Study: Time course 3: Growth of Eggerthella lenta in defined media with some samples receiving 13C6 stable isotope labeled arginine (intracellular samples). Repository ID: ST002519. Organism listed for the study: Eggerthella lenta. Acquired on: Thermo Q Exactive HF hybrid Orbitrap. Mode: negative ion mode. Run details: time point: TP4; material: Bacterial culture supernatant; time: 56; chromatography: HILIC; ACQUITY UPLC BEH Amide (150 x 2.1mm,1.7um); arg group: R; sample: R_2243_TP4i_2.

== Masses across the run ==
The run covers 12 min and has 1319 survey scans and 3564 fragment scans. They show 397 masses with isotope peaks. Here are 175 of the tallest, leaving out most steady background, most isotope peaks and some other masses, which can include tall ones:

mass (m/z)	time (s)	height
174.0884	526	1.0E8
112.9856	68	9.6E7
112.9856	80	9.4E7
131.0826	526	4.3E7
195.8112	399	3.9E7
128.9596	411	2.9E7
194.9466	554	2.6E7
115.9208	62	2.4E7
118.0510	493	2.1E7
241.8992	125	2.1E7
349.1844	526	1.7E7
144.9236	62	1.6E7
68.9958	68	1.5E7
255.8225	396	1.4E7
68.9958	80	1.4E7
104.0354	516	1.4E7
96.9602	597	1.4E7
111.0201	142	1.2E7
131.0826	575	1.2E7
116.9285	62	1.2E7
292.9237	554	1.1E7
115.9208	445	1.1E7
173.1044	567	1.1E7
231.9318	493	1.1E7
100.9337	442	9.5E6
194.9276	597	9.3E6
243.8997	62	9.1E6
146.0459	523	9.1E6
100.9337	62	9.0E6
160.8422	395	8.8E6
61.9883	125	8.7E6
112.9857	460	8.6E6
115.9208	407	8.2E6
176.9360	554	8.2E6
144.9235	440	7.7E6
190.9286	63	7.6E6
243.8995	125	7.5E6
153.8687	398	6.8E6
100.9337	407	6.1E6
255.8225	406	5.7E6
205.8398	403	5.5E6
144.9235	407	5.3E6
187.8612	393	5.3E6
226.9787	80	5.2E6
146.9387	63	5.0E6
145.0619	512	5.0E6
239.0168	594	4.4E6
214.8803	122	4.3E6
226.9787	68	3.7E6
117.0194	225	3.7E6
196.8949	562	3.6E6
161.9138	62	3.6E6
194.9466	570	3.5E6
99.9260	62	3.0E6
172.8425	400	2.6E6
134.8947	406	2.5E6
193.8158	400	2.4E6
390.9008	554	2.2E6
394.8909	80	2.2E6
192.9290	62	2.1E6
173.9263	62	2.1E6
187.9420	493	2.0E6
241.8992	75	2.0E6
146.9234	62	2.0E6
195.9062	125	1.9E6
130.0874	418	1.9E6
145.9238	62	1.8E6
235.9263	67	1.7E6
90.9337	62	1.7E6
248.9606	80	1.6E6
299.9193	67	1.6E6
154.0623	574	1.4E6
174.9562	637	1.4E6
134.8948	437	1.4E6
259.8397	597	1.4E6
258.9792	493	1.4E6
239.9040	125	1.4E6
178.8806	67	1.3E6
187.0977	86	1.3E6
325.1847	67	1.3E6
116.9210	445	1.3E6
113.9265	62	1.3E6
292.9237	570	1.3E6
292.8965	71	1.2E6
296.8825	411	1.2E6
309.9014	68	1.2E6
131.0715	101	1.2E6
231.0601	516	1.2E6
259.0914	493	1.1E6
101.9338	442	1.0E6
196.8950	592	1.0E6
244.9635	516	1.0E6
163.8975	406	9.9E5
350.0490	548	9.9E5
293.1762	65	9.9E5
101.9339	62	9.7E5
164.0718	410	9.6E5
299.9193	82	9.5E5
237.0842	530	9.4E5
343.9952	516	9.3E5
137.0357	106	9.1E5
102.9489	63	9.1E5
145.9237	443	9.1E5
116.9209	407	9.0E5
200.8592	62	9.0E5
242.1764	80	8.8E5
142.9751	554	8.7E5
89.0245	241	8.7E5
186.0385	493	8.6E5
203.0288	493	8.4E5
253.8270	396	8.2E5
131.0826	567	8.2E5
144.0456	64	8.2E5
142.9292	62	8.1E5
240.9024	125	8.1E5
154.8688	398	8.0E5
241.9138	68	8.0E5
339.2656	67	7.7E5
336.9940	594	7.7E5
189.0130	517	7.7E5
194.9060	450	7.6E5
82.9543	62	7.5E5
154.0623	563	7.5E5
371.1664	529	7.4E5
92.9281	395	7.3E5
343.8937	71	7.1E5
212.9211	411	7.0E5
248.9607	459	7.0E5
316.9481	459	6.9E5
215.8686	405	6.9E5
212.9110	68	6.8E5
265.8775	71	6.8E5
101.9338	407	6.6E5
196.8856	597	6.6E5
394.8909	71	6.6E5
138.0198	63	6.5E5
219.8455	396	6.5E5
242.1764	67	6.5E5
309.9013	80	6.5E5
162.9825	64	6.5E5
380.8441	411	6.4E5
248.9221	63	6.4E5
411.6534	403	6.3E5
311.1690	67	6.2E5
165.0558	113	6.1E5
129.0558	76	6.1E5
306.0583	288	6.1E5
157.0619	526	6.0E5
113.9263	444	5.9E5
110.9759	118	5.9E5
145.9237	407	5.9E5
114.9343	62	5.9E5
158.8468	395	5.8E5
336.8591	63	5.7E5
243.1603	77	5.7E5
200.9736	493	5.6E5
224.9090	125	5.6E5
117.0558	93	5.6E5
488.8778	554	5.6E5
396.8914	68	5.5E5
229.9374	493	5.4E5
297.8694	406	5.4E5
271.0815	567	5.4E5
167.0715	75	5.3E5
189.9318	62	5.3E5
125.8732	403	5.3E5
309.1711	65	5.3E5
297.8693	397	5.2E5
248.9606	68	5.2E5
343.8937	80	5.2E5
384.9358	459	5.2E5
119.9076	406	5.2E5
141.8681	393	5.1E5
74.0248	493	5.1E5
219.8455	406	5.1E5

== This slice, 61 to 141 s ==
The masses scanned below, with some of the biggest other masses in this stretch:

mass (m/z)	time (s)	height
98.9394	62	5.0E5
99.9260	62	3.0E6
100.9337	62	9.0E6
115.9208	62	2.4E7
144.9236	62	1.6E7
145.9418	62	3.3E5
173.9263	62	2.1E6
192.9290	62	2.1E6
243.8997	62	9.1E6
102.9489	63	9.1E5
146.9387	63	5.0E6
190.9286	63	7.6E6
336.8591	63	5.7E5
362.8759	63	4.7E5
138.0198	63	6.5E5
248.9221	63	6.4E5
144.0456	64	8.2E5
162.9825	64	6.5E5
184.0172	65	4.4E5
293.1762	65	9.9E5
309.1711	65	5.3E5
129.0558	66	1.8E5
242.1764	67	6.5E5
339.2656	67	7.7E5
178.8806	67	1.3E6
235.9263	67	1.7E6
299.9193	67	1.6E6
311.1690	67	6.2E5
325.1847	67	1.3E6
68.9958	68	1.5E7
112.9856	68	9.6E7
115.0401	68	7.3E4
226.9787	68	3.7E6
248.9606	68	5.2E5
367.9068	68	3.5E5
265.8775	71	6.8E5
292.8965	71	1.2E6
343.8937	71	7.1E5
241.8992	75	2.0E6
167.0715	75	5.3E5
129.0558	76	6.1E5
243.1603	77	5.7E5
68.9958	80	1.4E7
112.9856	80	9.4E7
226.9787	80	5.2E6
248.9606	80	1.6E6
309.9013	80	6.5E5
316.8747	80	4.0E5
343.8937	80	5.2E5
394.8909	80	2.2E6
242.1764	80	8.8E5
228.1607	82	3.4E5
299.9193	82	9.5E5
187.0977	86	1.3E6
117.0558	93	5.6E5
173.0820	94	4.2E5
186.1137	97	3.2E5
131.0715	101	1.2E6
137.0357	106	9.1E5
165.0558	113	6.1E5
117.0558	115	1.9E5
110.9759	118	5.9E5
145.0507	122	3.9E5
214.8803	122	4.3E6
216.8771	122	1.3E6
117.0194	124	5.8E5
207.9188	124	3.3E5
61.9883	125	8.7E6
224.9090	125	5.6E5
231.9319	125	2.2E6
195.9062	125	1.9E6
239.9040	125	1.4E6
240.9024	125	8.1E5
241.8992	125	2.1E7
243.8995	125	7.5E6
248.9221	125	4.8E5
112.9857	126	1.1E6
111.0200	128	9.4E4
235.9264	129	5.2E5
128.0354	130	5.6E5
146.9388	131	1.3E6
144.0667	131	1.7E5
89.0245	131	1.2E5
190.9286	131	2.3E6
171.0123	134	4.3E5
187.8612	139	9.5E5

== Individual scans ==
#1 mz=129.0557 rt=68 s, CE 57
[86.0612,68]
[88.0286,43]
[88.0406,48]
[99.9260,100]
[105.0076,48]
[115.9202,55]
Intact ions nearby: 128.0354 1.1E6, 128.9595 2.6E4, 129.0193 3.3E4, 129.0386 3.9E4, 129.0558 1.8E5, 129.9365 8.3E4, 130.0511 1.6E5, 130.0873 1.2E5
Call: Ion formula C6H9O3-; adduct and structure open. A better scan would help confirm this. Some main peaks are unassigned, so the spectrum may be mixed.

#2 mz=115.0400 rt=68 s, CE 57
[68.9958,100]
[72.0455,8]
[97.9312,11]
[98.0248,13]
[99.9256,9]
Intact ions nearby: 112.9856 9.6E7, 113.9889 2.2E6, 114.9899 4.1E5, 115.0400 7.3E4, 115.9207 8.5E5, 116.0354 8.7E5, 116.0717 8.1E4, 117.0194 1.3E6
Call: Ion formula probably C5H7O3-. Some main peaks are unassigned, so the spectrum may be mixed. The spectrum may be mixed.

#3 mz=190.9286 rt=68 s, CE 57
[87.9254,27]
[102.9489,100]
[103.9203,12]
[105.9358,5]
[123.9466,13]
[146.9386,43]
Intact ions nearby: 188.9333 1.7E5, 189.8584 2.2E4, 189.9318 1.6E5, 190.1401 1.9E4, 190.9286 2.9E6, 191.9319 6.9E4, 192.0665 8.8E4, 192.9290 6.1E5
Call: Reads as inorganic or metal-containing ion. (p = 0.80)

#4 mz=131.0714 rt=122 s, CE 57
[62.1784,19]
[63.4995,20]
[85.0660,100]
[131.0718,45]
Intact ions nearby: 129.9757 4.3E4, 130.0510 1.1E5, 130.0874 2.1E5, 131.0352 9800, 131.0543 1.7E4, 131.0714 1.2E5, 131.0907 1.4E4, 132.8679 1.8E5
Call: Ion formula C6H11O3-; adduct and structure open. A better scan would help confirm this. (p = 0.97).
Fragment ions: 131.0718 C6H11O3- precursor; 85.0660 C5H9O- loss of CH2O2

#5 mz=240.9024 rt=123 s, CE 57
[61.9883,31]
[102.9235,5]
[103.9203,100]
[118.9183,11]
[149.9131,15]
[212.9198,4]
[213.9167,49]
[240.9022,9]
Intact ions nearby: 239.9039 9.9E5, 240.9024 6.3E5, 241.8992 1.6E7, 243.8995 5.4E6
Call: Reads as inorganic or metal-containing ion. (p = 0.80)

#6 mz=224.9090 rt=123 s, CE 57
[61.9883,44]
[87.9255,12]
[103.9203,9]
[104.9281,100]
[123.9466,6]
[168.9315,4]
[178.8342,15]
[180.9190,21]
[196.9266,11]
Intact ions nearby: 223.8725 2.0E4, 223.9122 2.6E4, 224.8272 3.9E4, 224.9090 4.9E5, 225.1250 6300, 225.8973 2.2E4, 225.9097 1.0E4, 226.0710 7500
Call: Reads as inorganic or metal-containing ion. (p = 0.80)

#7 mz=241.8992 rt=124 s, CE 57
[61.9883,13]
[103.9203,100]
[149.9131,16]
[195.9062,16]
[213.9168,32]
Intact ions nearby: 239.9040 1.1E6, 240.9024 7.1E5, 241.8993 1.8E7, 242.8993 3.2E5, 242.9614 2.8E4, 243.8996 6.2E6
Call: Reads as inorganic or metal-containing ion. (p = 0.80)

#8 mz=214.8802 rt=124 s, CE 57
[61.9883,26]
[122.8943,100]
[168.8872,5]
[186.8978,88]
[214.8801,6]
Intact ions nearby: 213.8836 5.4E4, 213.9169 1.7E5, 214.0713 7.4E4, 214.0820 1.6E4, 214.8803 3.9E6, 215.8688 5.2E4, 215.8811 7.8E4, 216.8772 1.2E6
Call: Reads as inorganic or metal-containing ion. (p = 0.80)

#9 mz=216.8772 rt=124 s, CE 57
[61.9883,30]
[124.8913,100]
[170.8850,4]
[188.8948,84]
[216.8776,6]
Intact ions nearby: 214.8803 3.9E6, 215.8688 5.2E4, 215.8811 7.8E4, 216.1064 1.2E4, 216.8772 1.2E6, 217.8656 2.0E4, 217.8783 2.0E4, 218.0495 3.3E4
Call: Reads as inorganic or metal-containing ion. (p = 0.80)

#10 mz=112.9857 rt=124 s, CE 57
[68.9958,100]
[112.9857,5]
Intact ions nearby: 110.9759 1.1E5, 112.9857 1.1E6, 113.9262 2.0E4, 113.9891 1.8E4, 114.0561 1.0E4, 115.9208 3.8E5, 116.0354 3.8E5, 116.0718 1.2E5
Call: [M-H]- of C2HF3O2; best candidate, uncertain: Trifluoroacetic acid, O=C(O)C(F)(F)F. (p = 0.59). Likely class: Carboxylic acids and derivatives. A better scan would help confirm this.
Ranked candidates for C2HF3O2 [M-H]-: 0.59 Trifluoroacetic acid, O=C(O)C(F)(F)F; 0.05 2,2-difluoro-2-hydroxyacetyl fluoride, O=C(F)C(O)(F)F; 0.03 3,3,4-trifluorodioxetane, FC1OOC1(F)F; 0.33 none of these
Fragment ions: 112.9857 C2F3O2- precursor; 68.9958 CF3- loss of CO2

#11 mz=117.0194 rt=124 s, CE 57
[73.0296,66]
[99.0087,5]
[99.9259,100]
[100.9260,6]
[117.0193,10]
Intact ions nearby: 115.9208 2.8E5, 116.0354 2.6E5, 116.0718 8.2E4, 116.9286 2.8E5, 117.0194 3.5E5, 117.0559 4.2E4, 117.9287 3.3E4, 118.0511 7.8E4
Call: Likely Succinic acid, O=C(O)CCC(=O)O (C4H6O4, [M-H]-). The spectrum may be mixed.

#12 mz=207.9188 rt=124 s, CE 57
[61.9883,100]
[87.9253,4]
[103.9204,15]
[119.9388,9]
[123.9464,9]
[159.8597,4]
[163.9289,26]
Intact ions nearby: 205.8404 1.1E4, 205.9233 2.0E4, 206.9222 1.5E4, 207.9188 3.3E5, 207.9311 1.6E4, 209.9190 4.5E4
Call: Reads as inorganic or metal-containing ion. (p = 0.80)

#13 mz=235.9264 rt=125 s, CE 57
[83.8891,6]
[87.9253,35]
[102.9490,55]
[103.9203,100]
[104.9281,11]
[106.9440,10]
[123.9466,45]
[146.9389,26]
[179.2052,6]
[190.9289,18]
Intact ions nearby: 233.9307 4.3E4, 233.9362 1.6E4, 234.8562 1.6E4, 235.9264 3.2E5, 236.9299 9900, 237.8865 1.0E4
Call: Reads as inorganic or metal-containing ion. (p = 0.80)

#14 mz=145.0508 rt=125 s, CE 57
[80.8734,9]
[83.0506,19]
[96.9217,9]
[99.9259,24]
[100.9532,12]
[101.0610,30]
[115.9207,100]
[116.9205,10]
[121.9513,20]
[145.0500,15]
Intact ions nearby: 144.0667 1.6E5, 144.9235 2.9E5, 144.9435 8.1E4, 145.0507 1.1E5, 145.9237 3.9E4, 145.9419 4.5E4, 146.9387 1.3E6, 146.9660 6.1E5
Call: Ion formula C6H9O4-; adduct and structure open. Some main peaks are unassigned, so the spectrum may be mixed. The spectrum may be mixed.

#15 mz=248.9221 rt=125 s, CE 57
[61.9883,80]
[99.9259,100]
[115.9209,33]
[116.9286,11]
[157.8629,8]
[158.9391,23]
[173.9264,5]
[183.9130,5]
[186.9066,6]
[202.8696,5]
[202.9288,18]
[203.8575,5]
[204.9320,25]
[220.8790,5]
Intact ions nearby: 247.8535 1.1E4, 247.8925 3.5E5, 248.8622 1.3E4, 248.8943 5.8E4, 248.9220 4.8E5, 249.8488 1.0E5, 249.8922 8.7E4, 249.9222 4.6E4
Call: Reads as inorganic or metal-containing ion. (p = 0.80)

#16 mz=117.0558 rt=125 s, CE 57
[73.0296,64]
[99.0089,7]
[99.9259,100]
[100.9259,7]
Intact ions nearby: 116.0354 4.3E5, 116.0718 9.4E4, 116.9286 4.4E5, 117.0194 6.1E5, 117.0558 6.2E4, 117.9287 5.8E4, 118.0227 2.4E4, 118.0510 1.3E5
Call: Ion formula probably C5H9O3-. The call may need more than this one scan. The spectrum may be mixed.

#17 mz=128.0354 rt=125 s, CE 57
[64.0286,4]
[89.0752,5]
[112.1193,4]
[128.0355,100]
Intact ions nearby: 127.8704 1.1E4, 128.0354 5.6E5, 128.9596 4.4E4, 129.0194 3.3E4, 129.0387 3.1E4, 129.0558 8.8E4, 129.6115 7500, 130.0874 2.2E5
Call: Ion formula C5H6NO3-; adduct and structure open.

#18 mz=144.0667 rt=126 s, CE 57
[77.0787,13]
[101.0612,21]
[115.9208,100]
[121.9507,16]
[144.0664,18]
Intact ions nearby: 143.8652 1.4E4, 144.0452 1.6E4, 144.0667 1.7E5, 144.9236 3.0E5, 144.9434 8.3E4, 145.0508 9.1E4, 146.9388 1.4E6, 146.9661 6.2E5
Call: Ion formula probably C6H10NO3-. A better scan would help confirm this. Some main peaks are unassigned, so the spectrum may be mixed.

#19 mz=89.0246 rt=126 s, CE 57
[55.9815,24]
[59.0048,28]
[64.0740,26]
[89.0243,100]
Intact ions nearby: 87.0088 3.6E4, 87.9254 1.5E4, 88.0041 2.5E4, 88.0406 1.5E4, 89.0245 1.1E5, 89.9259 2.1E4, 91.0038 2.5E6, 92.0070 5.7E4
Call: Ion formula probably C3H5O3-.

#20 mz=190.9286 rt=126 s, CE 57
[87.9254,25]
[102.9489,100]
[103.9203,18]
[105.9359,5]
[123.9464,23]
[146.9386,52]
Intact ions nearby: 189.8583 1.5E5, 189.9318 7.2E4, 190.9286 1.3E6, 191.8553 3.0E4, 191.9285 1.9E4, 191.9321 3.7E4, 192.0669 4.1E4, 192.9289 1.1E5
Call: Reads as inorganic or metal-containing ion. (p = 0.80)

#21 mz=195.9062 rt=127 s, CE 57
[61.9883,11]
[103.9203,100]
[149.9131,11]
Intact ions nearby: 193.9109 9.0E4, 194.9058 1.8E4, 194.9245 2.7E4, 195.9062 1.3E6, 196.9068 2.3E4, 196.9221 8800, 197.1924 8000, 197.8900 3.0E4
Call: Reads as inorganic or metal-containing ion. (p = 0.80)

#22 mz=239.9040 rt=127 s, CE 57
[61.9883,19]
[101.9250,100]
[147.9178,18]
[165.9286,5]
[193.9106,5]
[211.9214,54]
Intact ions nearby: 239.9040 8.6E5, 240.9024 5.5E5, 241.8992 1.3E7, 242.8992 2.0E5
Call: Reads as inorganic or metal-containing ion. (p = 0.80)

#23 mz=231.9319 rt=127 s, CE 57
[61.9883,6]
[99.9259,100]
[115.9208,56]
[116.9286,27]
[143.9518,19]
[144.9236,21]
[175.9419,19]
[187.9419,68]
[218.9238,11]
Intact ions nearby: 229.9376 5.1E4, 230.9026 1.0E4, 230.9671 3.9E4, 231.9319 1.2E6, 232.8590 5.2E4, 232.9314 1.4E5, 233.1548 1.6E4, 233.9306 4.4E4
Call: Reads as inorganic or metal-containing ion. (p = 0.80)

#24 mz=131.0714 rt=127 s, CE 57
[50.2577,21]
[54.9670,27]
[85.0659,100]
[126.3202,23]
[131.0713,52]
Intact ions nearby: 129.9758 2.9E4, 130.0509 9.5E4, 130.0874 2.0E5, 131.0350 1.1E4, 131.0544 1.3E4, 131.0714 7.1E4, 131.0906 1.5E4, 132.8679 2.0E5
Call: Ion formula C6H11O3-; adduct and structure open. A better scan would help confirm this. (p = 0.98).
Fragment ions: 131.0713 C6H11O3- precursor; 85.0659 C5H9O- loss of CH2O2

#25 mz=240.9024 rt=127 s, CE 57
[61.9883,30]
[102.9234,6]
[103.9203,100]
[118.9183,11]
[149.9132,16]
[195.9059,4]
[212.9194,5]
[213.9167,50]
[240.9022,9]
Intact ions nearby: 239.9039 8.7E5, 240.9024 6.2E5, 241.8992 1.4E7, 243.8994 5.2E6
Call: Reads as inorganic or metal-containing ion. (p = 0.80)

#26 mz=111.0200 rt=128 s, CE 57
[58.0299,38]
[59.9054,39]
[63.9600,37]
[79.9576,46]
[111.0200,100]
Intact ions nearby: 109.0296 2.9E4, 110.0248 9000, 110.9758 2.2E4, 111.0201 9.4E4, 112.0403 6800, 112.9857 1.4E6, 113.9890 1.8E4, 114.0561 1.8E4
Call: Ion formula probably C4H3N2O2-.

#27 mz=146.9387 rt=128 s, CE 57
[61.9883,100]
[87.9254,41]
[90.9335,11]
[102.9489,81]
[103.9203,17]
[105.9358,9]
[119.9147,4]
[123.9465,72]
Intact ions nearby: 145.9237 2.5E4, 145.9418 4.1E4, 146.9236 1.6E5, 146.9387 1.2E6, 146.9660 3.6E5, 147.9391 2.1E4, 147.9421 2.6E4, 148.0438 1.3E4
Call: Reads as inorganic or metal-containing ion. (p = 0.80)

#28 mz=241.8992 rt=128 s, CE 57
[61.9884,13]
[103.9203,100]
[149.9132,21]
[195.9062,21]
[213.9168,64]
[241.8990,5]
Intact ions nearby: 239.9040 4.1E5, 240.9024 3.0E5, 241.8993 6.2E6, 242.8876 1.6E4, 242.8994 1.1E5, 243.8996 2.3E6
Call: Reads as inorganic or metal-containing ion. (p = 0.80)

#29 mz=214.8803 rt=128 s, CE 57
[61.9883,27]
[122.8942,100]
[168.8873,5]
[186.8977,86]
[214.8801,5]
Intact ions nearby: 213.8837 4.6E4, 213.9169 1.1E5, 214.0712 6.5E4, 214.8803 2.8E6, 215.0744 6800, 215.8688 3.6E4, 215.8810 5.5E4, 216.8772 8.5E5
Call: Reads as inorganic or metal-containing ion. (p = 0.80)

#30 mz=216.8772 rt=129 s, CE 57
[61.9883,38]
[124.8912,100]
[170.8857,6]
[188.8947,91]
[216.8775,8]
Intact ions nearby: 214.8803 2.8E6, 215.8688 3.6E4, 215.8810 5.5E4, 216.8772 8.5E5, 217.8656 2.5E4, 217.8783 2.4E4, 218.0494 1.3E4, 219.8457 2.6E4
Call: Reads as inorganic or metal-containing ion. (p = 0.80)

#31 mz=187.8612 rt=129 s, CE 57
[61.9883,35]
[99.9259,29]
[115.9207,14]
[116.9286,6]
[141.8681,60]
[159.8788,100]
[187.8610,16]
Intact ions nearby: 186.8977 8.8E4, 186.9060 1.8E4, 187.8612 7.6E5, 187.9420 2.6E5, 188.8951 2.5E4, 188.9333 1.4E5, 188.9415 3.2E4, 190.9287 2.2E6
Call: Reads as inorganic or metal-containing ion. (p = 0.80)

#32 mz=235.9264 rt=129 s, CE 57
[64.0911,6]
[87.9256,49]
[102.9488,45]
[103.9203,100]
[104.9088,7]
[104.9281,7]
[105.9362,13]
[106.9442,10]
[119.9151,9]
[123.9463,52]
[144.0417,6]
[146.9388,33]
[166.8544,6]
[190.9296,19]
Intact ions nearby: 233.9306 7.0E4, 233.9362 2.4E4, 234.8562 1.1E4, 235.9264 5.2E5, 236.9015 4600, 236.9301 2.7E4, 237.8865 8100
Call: Reads as inorganic or metal-containing ion. (p = 0.80)

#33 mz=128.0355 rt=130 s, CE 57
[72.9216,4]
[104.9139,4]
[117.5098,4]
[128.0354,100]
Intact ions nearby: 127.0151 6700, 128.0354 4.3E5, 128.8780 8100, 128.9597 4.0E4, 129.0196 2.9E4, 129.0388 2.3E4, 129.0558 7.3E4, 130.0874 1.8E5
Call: Ion formula C5H6NO3-; adduct and structure open. A better scan would help confirm this.

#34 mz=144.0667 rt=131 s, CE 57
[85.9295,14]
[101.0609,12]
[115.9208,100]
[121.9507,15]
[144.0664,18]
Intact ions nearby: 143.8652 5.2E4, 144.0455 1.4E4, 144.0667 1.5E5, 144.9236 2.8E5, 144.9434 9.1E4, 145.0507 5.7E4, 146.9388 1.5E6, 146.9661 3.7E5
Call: Ion formula probably C6H10NO3-. A better scan would help confirm this. Some main peaks are unassigned, so the spectrum may be mixed.

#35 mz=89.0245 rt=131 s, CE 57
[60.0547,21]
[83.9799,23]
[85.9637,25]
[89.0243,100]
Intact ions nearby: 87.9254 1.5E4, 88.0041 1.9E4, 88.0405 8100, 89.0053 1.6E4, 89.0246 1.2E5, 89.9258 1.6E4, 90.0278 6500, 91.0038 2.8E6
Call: Ion formula probably C3H5O3-.

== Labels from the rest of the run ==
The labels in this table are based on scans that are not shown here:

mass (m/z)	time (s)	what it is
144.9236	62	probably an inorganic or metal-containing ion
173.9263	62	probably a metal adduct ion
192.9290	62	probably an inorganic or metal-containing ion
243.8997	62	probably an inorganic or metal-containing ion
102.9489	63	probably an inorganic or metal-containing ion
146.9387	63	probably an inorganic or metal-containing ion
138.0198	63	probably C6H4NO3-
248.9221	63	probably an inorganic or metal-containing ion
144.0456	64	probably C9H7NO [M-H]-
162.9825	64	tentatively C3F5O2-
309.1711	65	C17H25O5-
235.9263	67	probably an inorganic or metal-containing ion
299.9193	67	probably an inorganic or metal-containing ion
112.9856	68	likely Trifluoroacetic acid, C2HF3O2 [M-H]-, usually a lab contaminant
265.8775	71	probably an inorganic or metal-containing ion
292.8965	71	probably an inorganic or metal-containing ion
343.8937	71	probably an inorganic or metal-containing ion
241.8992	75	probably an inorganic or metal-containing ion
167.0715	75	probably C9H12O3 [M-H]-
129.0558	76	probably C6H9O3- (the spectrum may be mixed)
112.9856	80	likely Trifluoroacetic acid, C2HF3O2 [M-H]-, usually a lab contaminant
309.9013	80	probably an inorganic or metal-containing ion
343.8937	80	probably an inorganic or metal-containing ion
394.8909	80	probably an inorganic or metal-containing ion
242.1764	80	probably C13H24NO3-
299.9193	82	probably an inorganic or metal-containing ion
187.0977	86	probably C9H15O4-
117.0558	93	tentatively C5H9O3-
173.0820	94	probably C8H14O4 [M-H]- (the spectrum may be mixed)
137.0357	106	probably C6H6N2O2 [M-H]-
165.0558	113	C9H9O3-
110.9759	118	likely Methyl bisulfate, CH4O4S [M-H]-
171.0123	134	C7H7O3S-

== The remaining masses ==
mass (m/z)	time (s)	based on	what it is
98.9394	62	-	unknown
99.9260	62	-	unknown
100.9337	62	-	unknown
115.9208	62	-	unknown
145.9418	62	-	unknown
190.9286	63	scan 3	probably an inorganic or metal-containing ion
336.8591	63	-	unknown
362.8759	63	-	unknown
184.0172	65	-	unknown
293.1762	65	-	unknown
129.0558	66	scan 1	probably C6H9O3- (the spectrum may be mixed)
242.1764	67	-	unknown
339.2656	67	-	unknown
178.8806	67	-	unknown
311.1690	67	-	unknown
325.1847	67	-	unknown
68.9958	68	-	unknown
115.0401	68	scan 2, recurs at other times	tentatively C5H7O3- (the spectrum may be mixed) (perhaps background, or a peak's tail)
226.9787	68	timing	probably [2M-H]- of the molecule that gives 112.9856 (likely Trifluoroacetic acid), usually a lab contaminant
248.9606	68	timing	probably [2M+Na-2H]- of the molecule that gives 112.9856 (likely Trifluoroacetic acid), usually a lab contaminant
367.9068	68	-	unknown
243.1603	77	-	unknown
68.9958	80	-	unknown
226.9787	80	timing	probably [2M-H]- of the molecule that gives 112.9856 (likely Trifluoroacetic acid), usually a lab contaminant
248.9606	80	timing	probably [2M+Na-2H]- of the molecule that gives 112.9856 (likely Trifluoroacetic acid), usually a lab contaminant
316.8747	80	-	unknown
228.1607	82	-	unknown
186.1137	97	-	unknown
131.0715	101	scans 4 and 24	probably C6H11O3-
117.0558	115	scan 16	tentatively C5H9O3- (the spectrum may be mixed)
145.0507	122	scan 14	probably C6H9O4- (the spectrum may be mixed)
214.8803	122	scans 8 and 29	probably an inorganic or metal-containing ion
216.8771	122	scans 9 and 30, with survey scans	probably an isotope peak of 214.8803
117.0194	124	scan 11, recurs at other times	likely Succinic acid, C4H6O4 [M-H]- (the spectrum may be mixed) (perhaps background, or a peak's tail)
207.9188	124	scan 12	probably an inorganic or metal-containing ion
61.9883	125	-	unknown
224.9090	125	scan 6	probably an inorganic or metal-containing ion
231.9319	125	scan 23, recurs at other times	probably an inorganic or metal-containing ion (perhaps background, or a peak's tail)
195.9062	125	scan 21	probably an inorganic or metal-containing ion
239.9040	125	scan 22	probably an inorganic or metal-containing ion
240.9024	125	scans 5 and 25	probably an inorganic or metal-containing ion
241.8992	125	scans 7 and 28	probably an inorganic or metal-containing ion
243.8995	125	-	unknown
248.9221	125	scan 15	probably an inorganic or metal-containing ion
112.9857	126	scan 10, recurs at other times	tentatively Trifluoroacetic acid, C2HF3O2 [M-H]-, usually a lab contaminant (perhaps background, or a peak's tail)
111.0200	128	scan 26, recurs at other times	tentatively C4H3N2O2- (perhaps background, or a peak's tail)
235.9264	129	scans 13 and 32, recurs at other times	probably an inorganic or metal-containing ion (perhaps background, or a peak's tail)
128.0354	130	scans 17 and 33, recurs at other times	probably C5H6NO3- (perhaps background, or a peak's tail)
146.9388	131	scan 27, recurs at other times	probably an inorganic or metal-containing ion (perhaps background, or a peak's tail)
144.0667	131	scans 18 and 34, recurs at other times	tentatively C6H10NO3- (the spectrum may be mixed) (perhaps background, or a peak's tail)
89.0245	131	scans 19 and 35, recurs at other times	tentatively C3H5O3- (perhaps background, or a peak's tail)
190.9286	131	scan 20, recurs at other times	probably an inorganic or metal-containing ion (perhaps background, or a peak's tail)
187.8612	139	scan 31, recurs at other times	probably an inorganic or metal-containing ion (perhaps background, or a peak's tail)

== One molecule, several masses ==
- At 68 s, 3 masses probably come from one molecule, likely Trifluoroacetic acid (C2HF3O2), usually a lab contaminant: 112.9856 [M-H]-, 226.9787 [2M-H]- and 248.9606 [2M+Na-2H]-.
- At 80 s, 3 masses probably come from one molecule, likely Trifluoroacetic acid (C2HF3O2), usually a lab contaminant: 112.9856 [M-H]-, 226.9787 [2M-H]- and 248.9606 [2M+Na-2H]-.